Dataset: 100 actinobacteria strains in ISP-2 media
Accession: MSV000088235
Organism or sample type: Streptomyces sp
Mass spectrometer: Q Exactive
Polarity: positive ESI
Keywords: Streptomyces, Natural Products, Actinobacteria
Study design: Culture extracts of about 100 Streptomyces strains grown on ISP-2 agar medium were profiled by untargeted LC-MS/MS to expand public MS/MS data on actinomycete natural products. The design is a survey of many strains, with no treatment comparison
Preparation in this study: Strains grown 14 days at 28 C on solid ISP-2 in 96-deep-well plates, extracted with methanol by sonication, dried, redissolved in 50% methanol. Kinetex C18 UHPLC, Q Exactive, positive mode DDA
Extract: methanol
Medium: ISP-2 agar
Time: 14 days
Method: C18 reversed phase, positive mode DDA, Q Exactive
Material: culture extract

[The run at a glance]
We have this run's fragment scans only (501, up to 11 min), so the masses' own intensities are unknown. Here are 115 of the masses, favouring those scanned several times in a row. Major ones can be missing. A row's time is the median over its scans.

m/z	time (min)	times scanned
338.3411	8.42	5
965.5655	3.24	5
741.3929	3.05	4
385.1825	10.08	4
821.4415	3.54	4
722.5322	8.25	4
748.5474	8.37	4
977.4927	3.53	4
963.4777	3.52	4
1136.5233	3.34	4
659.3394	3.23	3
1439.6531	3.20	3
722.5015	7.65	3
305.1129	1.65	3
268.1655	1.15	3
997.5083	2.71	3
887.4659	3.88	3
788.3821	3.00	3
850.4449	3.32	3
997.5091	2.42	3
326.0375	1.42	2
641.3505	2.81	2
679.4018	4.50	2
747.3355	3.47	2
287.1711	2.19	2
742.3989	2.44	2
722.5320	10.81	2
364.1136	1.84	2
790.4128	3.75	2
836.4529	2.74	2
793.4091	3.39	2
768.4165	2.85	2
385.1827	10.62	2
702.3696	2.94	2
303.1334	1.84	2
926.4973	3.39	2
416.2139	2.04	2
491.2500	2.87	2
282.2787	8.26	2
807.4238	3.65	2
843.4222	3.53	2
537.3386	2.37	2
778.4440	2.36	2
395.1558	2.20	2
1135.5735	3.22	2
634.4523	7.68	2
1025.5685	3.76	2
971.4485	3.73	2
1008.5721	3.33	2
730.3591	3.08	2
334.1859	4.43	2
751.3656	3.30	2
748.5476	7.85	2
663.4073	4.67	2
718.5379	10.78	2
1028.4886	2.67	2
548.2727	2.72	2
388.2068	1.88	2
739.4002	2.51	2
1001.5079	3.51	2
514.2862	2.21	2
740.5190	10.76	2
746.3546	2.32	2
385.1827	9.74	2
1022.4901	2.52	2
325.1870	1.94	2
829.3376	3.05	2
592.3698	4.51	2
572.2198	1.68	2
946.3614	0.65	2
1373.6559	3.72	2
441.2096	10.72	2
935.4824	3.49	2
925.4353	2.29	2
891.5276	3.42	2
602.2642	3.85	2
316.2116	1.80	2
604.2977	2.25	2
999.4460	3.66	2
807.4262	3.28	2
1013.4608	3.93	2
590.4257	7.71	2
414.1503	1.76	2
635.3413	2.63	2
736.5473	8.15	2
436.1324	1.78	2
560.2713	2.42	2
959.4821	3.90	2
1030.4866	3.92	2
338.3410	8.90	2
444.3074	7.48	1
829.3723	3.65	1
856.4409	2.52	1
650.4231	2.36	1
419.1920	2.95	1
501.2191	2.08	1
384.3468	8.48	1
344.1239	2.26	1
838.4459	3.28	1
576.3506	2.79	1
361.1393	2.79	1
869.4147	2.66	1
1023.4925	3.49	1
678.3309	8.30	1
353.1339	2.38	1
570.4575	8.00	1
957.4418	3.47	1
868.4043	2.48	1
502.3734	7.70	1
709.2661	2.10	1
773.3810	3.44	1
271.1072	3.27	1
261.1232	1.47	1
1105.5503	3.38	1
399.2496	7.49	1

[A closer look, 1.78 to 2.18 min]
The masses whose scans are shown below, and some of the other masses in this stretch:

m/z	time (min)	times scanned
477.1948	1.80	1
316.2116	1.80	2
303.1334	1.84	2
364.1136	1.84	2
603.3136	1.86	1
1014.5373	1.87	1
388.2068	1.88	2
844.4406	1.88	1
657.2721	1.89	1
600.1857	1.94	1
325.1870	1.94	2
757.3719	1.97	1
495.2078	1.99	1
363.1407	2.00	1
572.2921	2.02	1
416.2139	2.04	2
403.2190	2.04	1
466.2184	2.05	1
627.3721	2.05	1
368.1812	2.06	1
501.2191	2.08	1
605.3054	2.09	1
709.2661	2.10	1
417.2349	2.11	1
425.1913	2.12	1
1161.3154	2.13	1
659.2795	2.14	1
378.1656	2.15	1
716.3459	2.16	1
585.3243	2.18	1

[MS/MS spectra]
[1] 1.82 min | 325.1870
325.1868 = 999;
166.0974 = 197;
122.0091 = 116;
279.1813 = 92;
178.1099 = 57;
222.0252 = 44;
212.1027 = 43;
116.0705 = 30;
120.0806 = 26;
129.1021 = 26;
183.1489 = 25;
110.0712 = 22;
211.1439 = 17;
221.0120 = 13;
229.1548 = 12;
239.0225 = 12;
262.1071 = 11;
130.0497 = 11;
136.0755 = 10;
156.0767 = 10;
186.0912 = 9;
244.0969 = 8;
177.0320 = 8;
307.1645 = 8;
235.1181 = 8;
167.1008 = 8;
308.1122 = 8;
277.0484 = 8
C15H25N4O4+; most likely C15H24N4O4 as [M+H]+. No structure assigned. Estimated probability 0.83.
Peaks: 325.1868 C15H25N4O4+ precursor | 279.1813 C14H23N4O2+ | 235.1181 C11H15N4O2+ | 229.1548 C11H21N2O3+ | 212.1027 C9H14N3O3+ | 211.1439 C11H19N2O2+ | 186.0912 C12H12NO+ | 183.1489 C10H19N2O+ | 178.1099 C10H14N2O+• | 166.0974 C8H12N3O+ | 156.0767 C6H10N3O2+ | 136.0755 C8H10NO+ | 130.0497 C5H8NO3+ | 129.1021 C6H13N2O+ | 120.0806 C8H10N+ | 116.0705 C5H10NO2+ | 110.0712 C5H8N3+

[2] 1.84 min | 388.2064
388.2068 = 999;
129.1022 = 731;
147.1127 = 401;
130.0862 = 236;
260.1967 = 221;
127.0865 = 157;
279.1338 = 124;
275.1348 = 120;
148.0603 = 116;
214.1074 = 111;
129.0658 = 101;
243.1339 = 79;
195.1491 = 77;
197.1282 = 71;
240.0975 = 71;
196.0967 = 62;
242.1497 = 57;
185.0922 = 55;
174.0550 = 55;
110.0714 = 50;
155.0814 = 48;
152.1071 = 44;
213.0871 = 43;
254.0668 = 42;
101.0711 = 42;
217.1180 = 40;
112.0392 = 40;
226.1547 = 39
C17H30N3O7+; most likely C17H29N3O7 as [M+H]+. No structure assigned. Estimated probability 0.91.
Peaks: 388.2068 C17H30N3O7+ precursor | 279.1338 C14H19N2O4+ | 260.1967 C12H26N3O3+ | 243.1339 C11H19N2O4+ | 242.1497 C11H20N3O3+ | 240.0975 C10H14N3O4+ | 226.1547 C11H20N3O2+ | 217.1180 C9H17N2O4+ | 214.1074 C10H16NO4+ | 213.0871 C9H13N2O4+ | 197.1282 C10H17N2O2+ | 196.0967 C10H14NO3+ | 195.1491 C11H19N2O+ | 185.0922 C8H13N2O3+ | 174.0550 C10H8NO2+ | 155.0814 C7H11N2O2+ | 152.1071 C9H14NO+ | 148.0603 C5H10NO4+ | 147.1127 C6H15N2O2+ | 130.0862 C6H12NO2+ | 129.1022 C6H13N2O+ | 129.0658 C5H9N2O2+ | 127.0865 C6H11N2O+ | 112.0392 C5H6NO2+ | 110.0714 C5H8N3+ | 101.0711 C4H9N2O+

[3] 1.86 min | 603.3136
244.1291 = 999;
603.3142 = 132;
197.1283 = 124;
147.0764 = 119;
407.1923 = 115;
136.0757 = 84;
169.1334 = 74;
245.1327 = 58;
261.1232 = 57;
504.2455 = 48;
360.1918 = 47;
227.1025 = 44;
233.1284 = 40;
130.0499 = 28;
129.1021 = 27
Likely CC(C)C(N)C(=O)N1CCCC1C(=O)NC(Cc1ccc(O)cc1)C(=O)N1CCCC1C(=O)NC(CCC(N)=O)C(=O)O or a close isomer (C29H42N6O8, [M+H]+). Estimated probability 0.77.
Peaks: 603.3142 C29H43N6O8+ precursor | 504.2455 C24H34N5O7+ | 407.1923 C19H27N4O6+ | 360.1918 C19H26N3O4+ | 261.1232 C14H17N2O3+ | 244.1291 C10H18N3O4+ | 233.1284 C13H17N2O2+ | 227.1025 C10H15N2O4+ | 197.1283 C10H17N2O2+ | 169.1334 C9H17N2O+ | 147.0764 C5H11N2O3+ | 136.0757 C8H10NO+

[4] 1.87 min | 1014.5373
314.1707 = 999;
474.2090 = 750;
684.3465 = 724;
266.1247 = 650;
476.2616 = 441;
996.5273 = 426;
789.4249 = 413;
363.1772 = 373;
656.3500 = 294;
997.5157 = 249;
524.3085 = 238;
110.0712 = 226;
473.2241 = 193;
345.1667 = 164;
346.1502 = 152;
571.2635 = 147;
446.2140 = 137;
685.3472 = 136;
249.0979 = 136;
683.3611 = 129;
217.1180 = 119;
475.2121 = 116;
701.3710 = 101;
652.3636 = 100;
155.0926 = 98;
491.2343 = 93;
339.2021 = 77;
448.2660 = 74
Mass differences fit H2O to 996.5273. Small ions: 155.0926 C6H11N4O+, 110.0712 C5H8N3+. Possible markers: 110.0712 (histidine immonium). No confident formula. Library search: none.

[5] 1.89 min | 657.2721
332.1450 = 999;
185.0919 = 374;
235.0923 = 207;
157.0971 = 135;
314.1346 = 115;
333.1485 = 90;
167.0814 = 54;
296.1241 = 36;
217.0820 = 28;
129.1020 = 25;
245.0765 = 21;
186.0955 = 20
Ion formula C27H41N6O13+; adduct and structure open. Estimated probability 0.96.
Peaks: 314.1346 C13H20N3O6+ | 235.0923 C8H15N2O6+ | 185.0919 C8H13N2O3+ | 167.0814 C8H11N2O2+ | 157.0971 C7H13N2O2+

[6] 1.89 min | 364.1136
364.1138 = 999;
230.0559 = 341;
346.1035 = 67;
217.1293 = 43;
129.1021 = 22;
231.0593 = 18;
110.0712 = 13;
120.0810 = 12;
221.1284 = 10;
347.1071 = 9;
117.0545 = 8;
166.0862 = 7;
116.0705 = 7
[M+H]+ of C16H17N3O7, probably 7,8-Didemethyl-8-hydroxy-5-deazariboflavin, O=c1nc2n(CC(O)C(O)C(O)CO)c3cc(O)ccc3cc-2c(=O)[nH]1. Estimated probability 0.79.
Peaks: 364.1138 C16H18N3O7+ precursor | 346.1035 C16H16N3O6+ | 230.0559 C11H8N3O3+ (*n1c2nc(=O)[nH]c(=O)c-2cc2ccc(O)cc21) | 129.1021 C6H13N2O+
Candidates for C16H17N3O7 [M+H]+, with the chance of each: 7,8-Didemethyl-8-hydroxy-5-deazariboflavin, O=c1nc2n(CC(O)C(O)C(O)CO)c3cc(O)ccc3cc-2c(=O)[nH]1: 79% | not listed: 21%

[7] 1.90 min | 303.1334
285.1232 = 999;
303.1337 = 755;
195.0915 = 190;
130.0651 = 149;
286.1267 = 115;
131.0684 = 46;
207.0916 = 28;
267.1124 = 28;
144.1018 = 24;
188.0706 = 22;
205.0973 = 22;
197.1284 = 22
Ion formula C16H19N2O4+; adduct and structure open. Estimated probability 0.99.
Peaks: 303.1337 C16H19N2O4+ precursor | 285.1232 C16H17N2O3+ | 195.0915 C13H11N2+ | 130.0651 C9H8N+
Candidates for C16H18N2O4 [M+H]+, with the chance of each: Aspergillspin B, OCC(O)C(O)CC(O)c1nccc2c1[nH]c1ccccc12: 39% | not listed: 61%

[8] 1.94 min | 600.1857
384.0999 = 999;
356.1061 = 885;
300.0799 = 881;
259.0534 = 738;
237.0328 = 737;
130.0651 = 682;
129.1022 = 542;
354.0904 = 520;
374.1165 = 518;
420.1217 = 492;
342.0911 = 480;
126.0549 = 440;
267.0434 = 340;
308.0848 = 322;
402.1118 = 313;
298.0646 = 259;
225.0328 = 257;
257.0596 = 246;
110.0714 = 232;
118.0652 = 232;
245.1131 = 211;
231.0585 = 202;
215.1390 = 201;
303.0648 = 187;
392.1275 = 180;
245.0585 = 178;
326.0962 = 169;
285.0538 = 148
Mass differences fit C6H12O6 to 420.1217. Small ions: 130.0651 C9H8N+, 118.0652 C8H8N+. Possible markers: 130.0651 (indole methylene). Ranked ion formulas (unconfirmed): C25H34N3O12S+, score 0.14. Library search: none.

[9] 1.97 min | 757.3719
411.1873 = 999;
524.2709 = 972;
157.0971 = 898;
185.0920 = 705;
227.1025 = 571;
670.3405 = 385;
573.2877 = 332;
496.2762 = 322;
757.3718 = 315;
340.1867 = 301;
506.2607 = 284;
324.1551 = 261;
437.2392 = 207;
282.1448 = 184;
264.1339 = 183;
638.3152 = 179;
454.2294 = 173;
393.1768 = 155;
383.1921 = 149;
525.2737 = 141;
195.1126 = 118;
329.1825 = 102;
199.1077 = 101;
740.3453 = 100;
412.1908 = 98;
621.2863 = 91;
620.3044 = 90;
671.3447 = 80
C32H53N8O13+; most likely C32H52N8O13 as [M+H]+. No structure assigned. Estimated probability 0.97.
Peaks: 757.3718 C32H53N8O13+ precursor | 740.3453 C32H50N7O13+ | 670.3405 C29H48N7O11+ | 638.3152 C28H44N7O10+ | 264.1339 C13H18N3O3+ | 227.1025 C10H15N2O4+ | 199.1077 C9H15N2O3+ | 195.1126 C10H15N2O2+ | 185.0920 C8H13N2O3+ | 157.0971 C7H13N2O2+

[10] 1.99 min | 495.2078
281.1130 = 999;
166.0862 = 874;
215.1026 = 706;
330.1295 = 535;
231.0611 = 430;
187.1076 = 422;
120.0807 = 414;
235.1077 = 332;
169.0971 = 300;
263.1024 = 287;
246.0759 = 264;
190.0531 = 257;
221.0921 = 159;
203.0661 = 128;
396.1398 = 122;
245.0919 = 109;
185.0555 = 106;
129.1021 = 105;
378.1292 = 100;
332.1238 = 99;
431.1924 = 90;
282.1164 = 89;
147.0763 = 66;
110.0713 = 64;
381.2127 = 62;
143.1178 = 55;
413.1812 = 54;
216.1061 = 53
C22H31N4O9+; most likely C22H30N4O9 as [M+H]+. No structure assigned. Estimated probability 1.00.
Peaks: 431.1924 C21H27N4O6+ | 396.1398 C17H22N3O8+ | 381.2127 C18H29N4O5+ | 378.1292 C17H20N3O7+ | 332.1238 C16H18N3O5+ | 330.1295 C13H20N3O7+ | 281.1130 C13H17N2O5+ | 263.1024 C13H15N2O4+ | 246.0759 C13H12NO4+ | 245.0919 C13H13N2O3+ | 235.1077 C12H15N2O3+ | 231.0611 C8H11N2O6+ | 221.0921 C11H13N2O3+ | 215.1026 C9H15N2O4+ | 203.0661 C7H11N2O5+ | 187.1076 C8H15N2O3+ | 185.0555 C7H9N2O4+ | 169.0971 C8H13N2O2+ | 166.0862 C9H12NO2+ | 147.0763 C5H11N2O3+ | 143.1178 C7H15N2O+ | 129.1021 C6H13N2O+ | 120.0807 C8H10N+ | 110.0713 C5H8N3+
Candidates for C22H30N4O9 [M+H]+, with the chance of each: CC(C)C(N)C(=O)NC(CC(=O)O)C(=O)NC(CC(=O)O)C(=O)NC(Cc1ccccc1)C(=O)O (in silico): 16% | not listed: 84%

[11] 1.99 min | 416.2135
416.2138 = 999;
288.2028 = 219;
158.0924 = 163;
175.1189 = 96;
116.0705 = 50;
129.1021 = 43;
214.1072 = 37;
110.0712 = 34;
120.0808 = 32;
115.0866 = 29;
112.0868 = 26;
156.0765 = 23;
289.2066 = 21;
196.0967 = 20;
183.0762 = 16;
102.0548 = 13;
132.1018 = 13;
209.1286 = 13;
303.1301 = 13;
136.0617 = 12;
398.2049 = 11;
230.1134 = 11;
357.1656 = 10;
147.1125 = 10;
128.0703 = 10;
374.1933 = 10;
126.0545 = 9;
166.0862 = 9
C17H30N5O7+; most likely C17H29N5O7 as [M+H]+. No structure assigned. Estimated probability 0.92.
Peaks: 416.2138 C17H30N5O7+ precursor | 398.2049 C17H28N5O6+ | 374.1933 C16H28N3O7+ | 357.1656 C16H25N2O7+ | 303.1301 C11H19N4O6+ | 288.2028 C12H26N5O3+ | 230.1134 C9H16N3O4+ | 214.1072 C10H16NO4+ | 209.1286 C11H17N2O2+ | 196.0967 C10H14NO3+ | 183.0762 C8H11N2O3+ | 175.1189 C6H15N4O2+ | 166.0862 C9H12NO2+ | 158.0924 C6H12N3O2+ | 156.0765 C6H10N3O2+ | 147.1125 C6H15N2O2+ | 136.0617 C5H6N5+ | 132.1018 C6H14NO2+ | 129.1021 C6H13N2O+ | 128.0703 C6H10NO2+ | 126.0545 C6H8NO2+ | 120.0808 C8H10N+ | 116.0705 C5H10NO2+ | 115.0866 C5H11N2O+ | 112.0868 C5H10N3+ | 110.0712 C5H8N3+ | 102.0548 C4H8NO2+

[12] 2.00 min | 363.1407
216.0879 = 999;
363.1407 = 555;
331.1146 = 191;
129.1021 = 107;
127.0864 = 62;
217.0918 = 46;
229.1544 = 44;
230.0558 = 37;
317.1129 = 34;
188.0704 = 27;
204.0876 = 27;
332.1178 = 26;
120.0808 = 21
Mass differences fit CH4O to 331.1146. No confident formula. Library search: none.

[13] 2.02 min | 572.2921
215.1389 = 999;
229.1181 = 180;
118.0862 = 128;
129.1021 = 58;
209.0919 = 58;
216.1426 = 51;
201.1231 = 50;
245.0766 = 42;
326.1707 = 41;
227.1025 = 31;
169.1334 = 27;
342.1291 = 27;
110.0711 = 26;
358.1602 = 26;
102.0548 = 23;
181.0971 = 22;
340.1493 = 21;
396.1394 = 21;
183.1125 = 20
C25H42N5O10+; most likely C25H41N5O10 as [M+H]+. No structure assigned. Estimated probability 0.89.
Peaks: 326.1707 C15H24N3O5+ | 245.0766 C9H13N2O6+ | 229.1181 C10H17N2O4+ | 215.1389 C10H19N2O3+ | 209.0919 C10H13N2O3+ | 201.1231 C9H17N2O3+ | 129.1021 C6H13N2O+ | 118.0862 C5H12NO2+

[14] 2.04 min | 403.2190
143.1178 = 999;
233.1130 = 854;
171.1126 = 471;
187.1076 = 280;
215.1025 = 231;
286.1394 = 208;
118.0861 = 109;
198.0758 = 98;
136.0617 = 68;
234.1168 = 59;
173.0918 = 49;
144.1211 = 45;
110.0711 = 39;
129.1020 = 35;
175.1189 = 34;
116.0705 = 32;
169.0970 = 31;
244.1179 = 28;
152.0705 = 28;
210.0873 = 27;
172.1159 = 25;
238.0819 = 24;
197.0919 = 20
C17H31N4O7+; most likely C17H30N4O7 as [M+H]+. No structure assigned. Estimated probability 0.95.
Peaks: 286.1394 C12H20N3O5+ | 233.1130 C9H17N2O5+ | 215.1025 C9H15N2O4+ | 198.0758 C9H12NO4+ | 187.1076 C8H15N2O3+ | 173.0918 C7H13N2O3+ | 171.1126 C8H15N2O2+ | 143.1178 C7H15N2O+ | 118.0861 C5H12NO2+

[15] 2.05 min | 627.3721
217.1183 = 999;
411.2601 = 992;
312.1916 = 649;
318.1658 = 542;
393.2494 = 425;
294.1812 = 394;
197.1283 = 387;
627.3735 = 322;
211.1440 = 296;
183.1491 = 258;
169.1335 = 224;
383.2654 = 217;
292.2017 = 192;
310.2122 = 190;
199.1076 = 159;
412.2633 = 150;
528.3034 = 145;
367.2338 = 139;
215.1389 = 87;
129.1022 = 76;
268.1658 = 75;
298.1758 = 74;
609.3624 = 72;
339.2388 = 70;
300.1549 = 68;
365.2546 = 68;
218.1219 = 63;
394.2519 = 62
[M+H]+ of C29H50N6O9; a weak lead is CCC(C)C(NC(=O)C1CCCN1C(=O)C(N)C(C)C)C(=O)NC(C(=O)N1CCCC1C(=O)NC(C(=O)O)C(C)O)C(C)O or something close to it. Estimated probability 0.52.
Peaks: 627.3735 C29H51N6O9+ precursor | 609.3624 C29H49N6O8+ | 528.3034 C24H42N5O8+ | 318.1658 C13H24N3O6+ | 312.1916 C15H26N3O4+ | 310.2122 C16H28N3O3+ | 300.1549 C13H22N3O5+ | 298.1758 C14H24N3O4+ | 294.1812 C15H24N3O3+ | 292.2017 C16H26N3O2+ | 268.1658 C13H22N3O3+ | 217.1183 C9H17N2O4+ | 215.1389 C10H19N2O3+ | 211.1440 C11H19N2O2+ | 199.1076 C9H15N2O3+ | 197.1283 C10H17N2O2+ | 183.1491 C10H19N2O+ | 169.1335 C9H17N2O+ | 129.1022 C6H13N2O+
Candidates for C29H50N6O9 [M+H]+, with the chance of each: CCC(C)C(NC(=O)C1CCCN1C(=O)C(N)C(C)C)C(=O)NC(C(=O)N1CCCC1C(=O)NC(C(=O)O)C(C)O)C(C)O: 38% | CC(C)CC(NC(=O)C1CCCN1C(=O)C(N)C(C)C)C(=O)NC(C(=O)N1CCCC1C(=O)NC(C(=O)O)C(C)O)C(C)O (in silico): 4% | not listed: 58%

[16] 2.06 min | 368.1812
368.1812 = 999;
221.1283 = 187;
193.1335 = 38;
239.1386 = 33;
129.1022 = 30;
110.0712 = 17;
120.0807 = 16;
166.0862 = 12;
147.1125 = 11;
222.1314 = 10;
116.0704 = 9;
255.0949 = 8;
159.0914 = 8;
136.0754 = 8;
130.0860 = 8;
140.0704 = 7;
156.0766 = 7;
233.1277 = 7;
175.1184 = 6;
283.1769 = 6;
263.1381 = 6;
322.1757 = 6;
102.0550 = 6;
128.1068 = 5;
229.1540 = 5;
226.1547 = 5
Best ion formula, uncertain: C17H26N3O6+. Estimated probability 0.84.
Peaks: 368.1812 C17H26N3O6+ precursor | 239.1386 C12H19N2O3+ | 221.1283 C12H17N2O2+ | 193.1335 C11H17N2O+ | 166.0862 C9H12NO2+ | 159.0914 C10H11N2+ | 147.1125 C6H15N2O2+ | 136.0754 C8H10NO+ | 130.0860 C6H12NO2+ | 129.1022 C6H13N2O+ | 120.0807 C8H10N+ | 116.0704 C5H10NO2+ | 110.0712 C5H8N3+

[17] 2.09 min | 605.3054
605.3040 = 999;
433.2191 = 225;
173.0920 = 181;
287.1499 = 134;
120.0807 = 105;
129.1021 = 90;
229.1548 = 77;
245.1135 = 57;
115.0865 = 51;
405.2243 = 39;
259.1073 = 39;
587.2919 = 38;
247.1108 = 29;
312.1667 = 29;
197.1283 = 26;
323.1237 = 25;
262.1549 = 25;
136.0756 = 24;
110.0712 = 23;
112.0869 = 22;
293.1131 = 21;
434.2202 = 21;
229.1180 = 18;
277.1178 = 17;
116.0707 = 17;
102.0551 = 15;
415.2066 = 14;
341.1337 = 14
C27H41N8O8+; most likely C27H40N8O8 as [M+H]+. No structure assigned. Estimated probability 0.81.
Peaks: 605.3040 C27H41N8O8+ precursor | 587.2919 C27H39N8O7+ | 433.2191 C20H29N6O5+ | 341.1337 C15H21N2O7+ | 277.1178 C14H17N2O4+ | 262.1549 C14H20N3O2+ | 259.1073 C14H15N2O3+ | 229.1548 C11H21N2O3+ | 229.1180 C10H17N2O4+ | 197.1283 C10H17N2O2+ | 173.0920 C7H13N2O3+ | 136.0756 C8H10NO+ | 129.1021 C6H13N2O+ | 120.0807 C8H10N+ | 116.0707 C5H10NO2+ | 115.0865 C5H11N2O+ | 112.0869 C5H10N3+ | 110.0712 C5H8N3+ | 102.0551 C4H8NO2+

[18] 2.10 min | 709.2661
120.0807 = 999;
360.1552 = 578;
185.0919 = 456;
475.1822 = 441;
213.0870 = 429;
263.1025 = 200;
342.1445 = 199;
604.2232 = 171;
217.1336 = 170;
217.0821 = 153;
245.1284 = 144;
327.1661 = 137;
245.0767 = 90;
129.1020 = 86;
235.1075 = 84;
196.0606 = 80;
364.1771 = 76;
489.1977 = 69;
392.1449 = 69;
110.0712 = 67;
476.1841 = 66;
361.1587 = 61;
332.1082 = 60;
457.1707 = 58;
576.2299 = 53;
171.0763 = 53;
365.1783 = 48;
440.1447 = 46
C30H41N6O14+; most likely C30H40N6O14 as [M+H]+. No structure assigned. Estimated probability 0.98.
Peaks: 604.2232 C27H34N5O11+ | 392.1449 C18H22N3O7+ | 365.1783 C12H25N6O7+ | 360.1552 C18H22N3O5+ | 342.1445 C18H20N3O4+ | 263.1025 C13H15N2O4+ | 245.1284 C14H17N2O2+ | 245.0767 C9H13N2O6+ | 235.1075 C12H15N2O3+ | 217.1336 C13H17N2O+ | 213.0870 C9H13N2O4+ | 196.0606 C9H10NO4+ | 185.0919 C8H13N2O3+ | 171.0763 C7H11N2O3+ | 129.1020 C6H13N2O+ | 120.0807 C8H10N+ | 110.0712 C5H8N3+

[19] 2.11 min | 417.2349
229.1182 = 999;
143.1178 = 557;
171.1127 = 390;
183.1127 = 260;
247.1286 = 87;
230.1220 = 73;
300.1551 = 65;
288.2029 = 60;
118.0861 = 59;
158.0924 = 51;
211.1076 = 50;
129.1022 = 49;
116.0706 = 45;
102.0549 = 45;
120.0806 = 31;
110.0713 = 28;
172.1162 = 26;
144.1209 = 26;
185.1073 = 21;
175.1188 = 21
C18H33N4O7+; most likely C18H32N4O7 as [M+H]+. No structure assigned. Estimated probability 0.96.
Peaks: 300.1551 C13H22N3O5+ | 247.1286 C10H19N2O5+ | 229.1182 C10H17N2O4+ | 211.1076 C10H15N2O3+ | 183.1127 C9H15N2O2+ | 171.1127 C8H15N2O2+ | 158.0924 C6H12N3O2+ | 143.1178 C7H15N2O+ | 129.1022 C6H13N2O+ | 118.0861 C5H12NO2+ | 116.0706 C5H10NO2+ | 102.0549 C4H8NO2+

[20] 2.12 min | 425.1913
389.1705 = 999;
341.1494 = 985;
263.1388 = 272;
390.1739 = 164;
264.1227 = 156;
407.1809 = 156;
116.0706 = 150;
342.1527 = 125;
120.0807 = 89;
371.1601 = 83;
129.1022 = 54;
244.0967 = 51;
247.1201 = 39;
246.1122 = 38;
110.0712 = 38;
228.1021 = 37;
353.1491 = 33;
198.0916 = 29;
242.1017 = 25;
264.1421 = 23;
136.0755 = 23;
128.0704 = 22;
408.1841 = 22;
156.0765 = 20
C20H29N2O8+; most likely C20H28N2O8 as [M+H]+. No structure assigned. Estimated probability 0.98.
Peaks: 407.1809 C20H27N2O7+ | 389.1705 C20H25N2O6+ | 371.1601 C20H23N2O5+ | 341.1494 C19H21N2O4+ | 264.1227 C14H18NO4+ | 263.1388 C14H19N2O3+ | 244.0967 C14H14NO3+ | 129.1022 C6H13N2O+ | 120.0807 C8H10N+ | 116.0706 C5H10NO2+
Candidates for C20H28N2O8 [M+H]+, with the chance of each: O=C(CNC(Cc1ccccc1)C(=O)N1CCCC1C(=O)O)C(O)C(O)C(O)CO (in silico): 16% | O=C(O)C1CCCN1C(=O)C(Cc1ccccc1)NCC1(O)OC(CO)C(O)C1O (in silico): 3% | not listed: 81%

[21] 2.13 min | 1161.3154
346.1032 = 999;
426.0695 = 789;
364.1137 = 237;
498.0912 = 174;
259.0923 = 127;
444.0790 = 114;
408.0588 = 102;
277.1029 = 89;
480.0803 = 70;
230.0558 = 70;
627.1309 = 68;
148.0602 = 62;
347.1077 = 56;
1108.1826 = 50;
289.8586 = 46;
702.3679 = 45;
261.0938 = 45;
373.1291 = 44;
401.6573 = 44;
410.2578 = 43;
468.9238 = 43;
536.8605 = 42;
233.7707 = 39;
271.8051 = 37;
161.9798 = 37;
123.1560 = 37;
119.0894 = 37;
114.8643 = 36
C44H58N8O27P+; most likely C44H57N8O27P as [M+H]+. No structure assigned. Estimated probability 0.87.
Peaks: 148.0602 C5H10NO4+
Candidates for C44H57N8O27P [M+H]+, with the chance of each: CC(OP(=O)(O)OCC(O)C(O)C(O)Cn1c2cc(=O)ccc-2cc2c(=O)[nH]c(O)nc21)C(=O)NC(CCC(=O)NC(CCC(=O)NC(CCC(=O)NC(CCC(=O)NC(CCC(=O)O)C(=O)O)C(=O)O)C(=O)O)C(=O)O)C(=O)O: 51% | not listed: 49%

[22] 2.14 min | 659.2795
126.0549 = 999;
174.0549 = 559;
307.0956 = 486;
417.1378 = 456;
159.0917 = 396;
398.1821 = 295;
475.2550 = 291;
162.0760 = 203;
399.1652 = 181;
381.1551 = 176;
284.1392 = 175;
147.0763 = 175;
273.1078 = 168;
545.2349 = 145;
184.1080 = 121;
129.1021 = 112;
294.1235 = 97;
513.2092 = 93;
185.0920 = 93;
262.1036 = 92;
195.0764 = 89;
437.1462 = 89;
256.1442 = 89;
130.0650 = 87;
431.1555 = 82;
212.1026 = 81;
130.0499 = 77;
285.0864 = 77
[M+H]+ of C29H38N8O10; a weak lead is NC(=O)CCC(NC(=O)C(CC(=O)O)NC(=O)C(Cc1c[nH]c2ccccc12)NC(=O)C1CCCN1C(=O)C(N)CC(N)=O)C(=O)O or something close to it. A better scan would help confirm this. Estimated probability 0.59.
Peaks: 545.2349 C25H33N6O8+ | 431.1555 C20H23N4O7+ | 294.1235 C17H16N3O2+ | 285.0864 C15H13N2O4+ | 284.1392 C16H18N3O2+ | 273.1078 C11H17N2O6+ | 256.1442 C15H18N3O+ | 212.1026 C9H14N3O3+ | 195.0764 C9H11N2O3+ | 185.0920 C8H13N2O3+ | 184.1080 C8H14N3O2+ | 174.0549 C10H8NO2+ | 162.0760 C6H12NO4+ | 159.0917 C10H11N2+ | 147.0763 C5H11N2O3+ | 130.0650 C9H8N+ | 130.0499 C5H8NO3+ | 129.1021 C6H13N2O+ | 126.0549 C6H8NO2+

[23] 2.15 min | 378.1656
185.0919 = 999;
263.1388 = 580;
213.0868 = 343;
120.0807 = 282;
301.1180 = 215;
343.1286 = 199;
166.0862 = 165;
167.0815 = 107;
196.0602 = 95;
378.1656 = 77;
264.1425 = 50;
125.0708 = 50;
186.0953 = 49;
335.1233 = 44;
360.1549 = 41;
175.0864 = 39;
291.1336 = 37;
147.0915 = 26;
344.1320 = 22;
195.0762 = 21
[M+H]+ of C18H23N3O6; a weak lead is Asp-Pro-Phe, NC(CC(=O)O)C(=O)N1CCCC1C(=O)NC(Cc1ccccc1)C(=O)O or something close to it. Estimated probability 0.53. Class: Polypeptides.
Peaks: 378.1656 C18H24N3O6+ precursor | 360.1549 C18H22N3O5+ | 343.1286 C18H19N2O5+ | 335.1233 C16H19N2O6+ | 301.1180 C16H17N2O4+ | 263.1388 C14H19N2O3+ | 213.0868 C9H13N2O4+ | 196.0602 C9H10NO4+ | 185.0919 C8H13N2O3+ | 167.0815 C8H11N2O2+ | 166.0862 C9H12NO2+ | 125.0708 C6H9N2O+ | 120.0807 C8H10N+

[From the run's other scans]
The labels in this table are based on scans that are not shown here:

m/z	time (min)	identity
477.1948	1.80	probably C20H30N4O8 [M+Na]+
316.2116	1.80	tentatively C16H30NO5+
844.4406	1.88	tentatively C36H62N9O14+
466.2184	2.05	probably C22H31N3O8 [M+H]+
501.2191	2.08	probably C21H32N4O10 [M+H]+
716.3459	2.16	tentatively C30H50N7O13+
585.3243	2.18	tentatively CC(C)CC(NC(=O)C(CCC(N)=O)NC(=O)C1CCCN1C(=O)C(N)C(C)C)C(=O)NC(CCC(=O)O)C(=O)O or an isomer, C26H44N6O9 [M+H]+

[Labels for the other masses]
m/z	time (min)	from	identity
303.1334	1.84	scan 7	C16H19N2O4+
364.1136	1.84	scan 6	likely 7,8-Didemethyl-8-hydroxy-5-deazariboflavin, C16H17N3O7 [M+H]+
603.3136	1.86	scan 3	likely CC(C)C(N)C(=O)N1CCCC1C(=O)NC(Cc1ccc(O)cc1)C(=O)N1CCCC1C(=O)NC(CCC(N)=O)C(=O)O or an isomer, C29H42N6O8 [M+H]+
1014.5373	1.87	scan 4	unknown
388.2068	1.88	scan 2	probably C17H29N3O7 [M+H]+
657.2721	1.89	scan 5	C27H41N6O13+
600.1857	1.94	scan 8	unknown
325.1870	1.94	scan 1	probably C15H24N4O4 [M+H]+
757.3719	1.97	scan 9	probably C32H52N8O13 [M+H]+
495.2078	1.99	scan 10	probably C22H30N4O9 [M+H]+
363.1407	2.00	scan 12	unknown
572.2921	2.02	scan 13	probably C25H41N5O10 [M+H]+
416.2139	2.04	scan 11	probably C17H29N5O7 [M+H]+
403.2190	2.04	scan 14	probably C17H30N4O7 [M+H]+
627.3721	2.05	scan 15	tentatively CCC(C)C(NC(=O)C1CCCN1C(=O)C(N)C(C)C)C(=O)NC(C(=O)N1CCCC1C(=O)NC(C(=O)O)C(C)O)C(C)O or an isomer, C29H50N6O9 [M+H]+
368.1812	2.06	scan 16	tentatively C17H26N3O6+
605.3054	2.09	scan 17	probably C27H40N8O8 [M+H]+
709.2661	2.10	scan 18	probably C30H40N6O14 [M+H]+
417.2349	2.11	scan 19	probably C18H32N4O7 [M+H]+
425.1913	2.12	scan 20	probably C20H28N2O8 [M+H]+
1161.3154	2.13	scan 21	probably C44H57N8O27P [M+H]+
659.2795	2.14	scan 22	tentatively NC(=O)CCC(NC(=O)C(CC(=O)O)NC(=O)C(Cc1c[nH]c2ccccc12)NC(=O)C1CCCN1C(=O)C(N)CC(N)=O)C(=O)O or an isomer, C29H38N8O10 [M+H]+
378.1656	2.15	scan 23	tentatively Asp-Pro-Phe or an isomer, C18H23N3O6 [M+H]+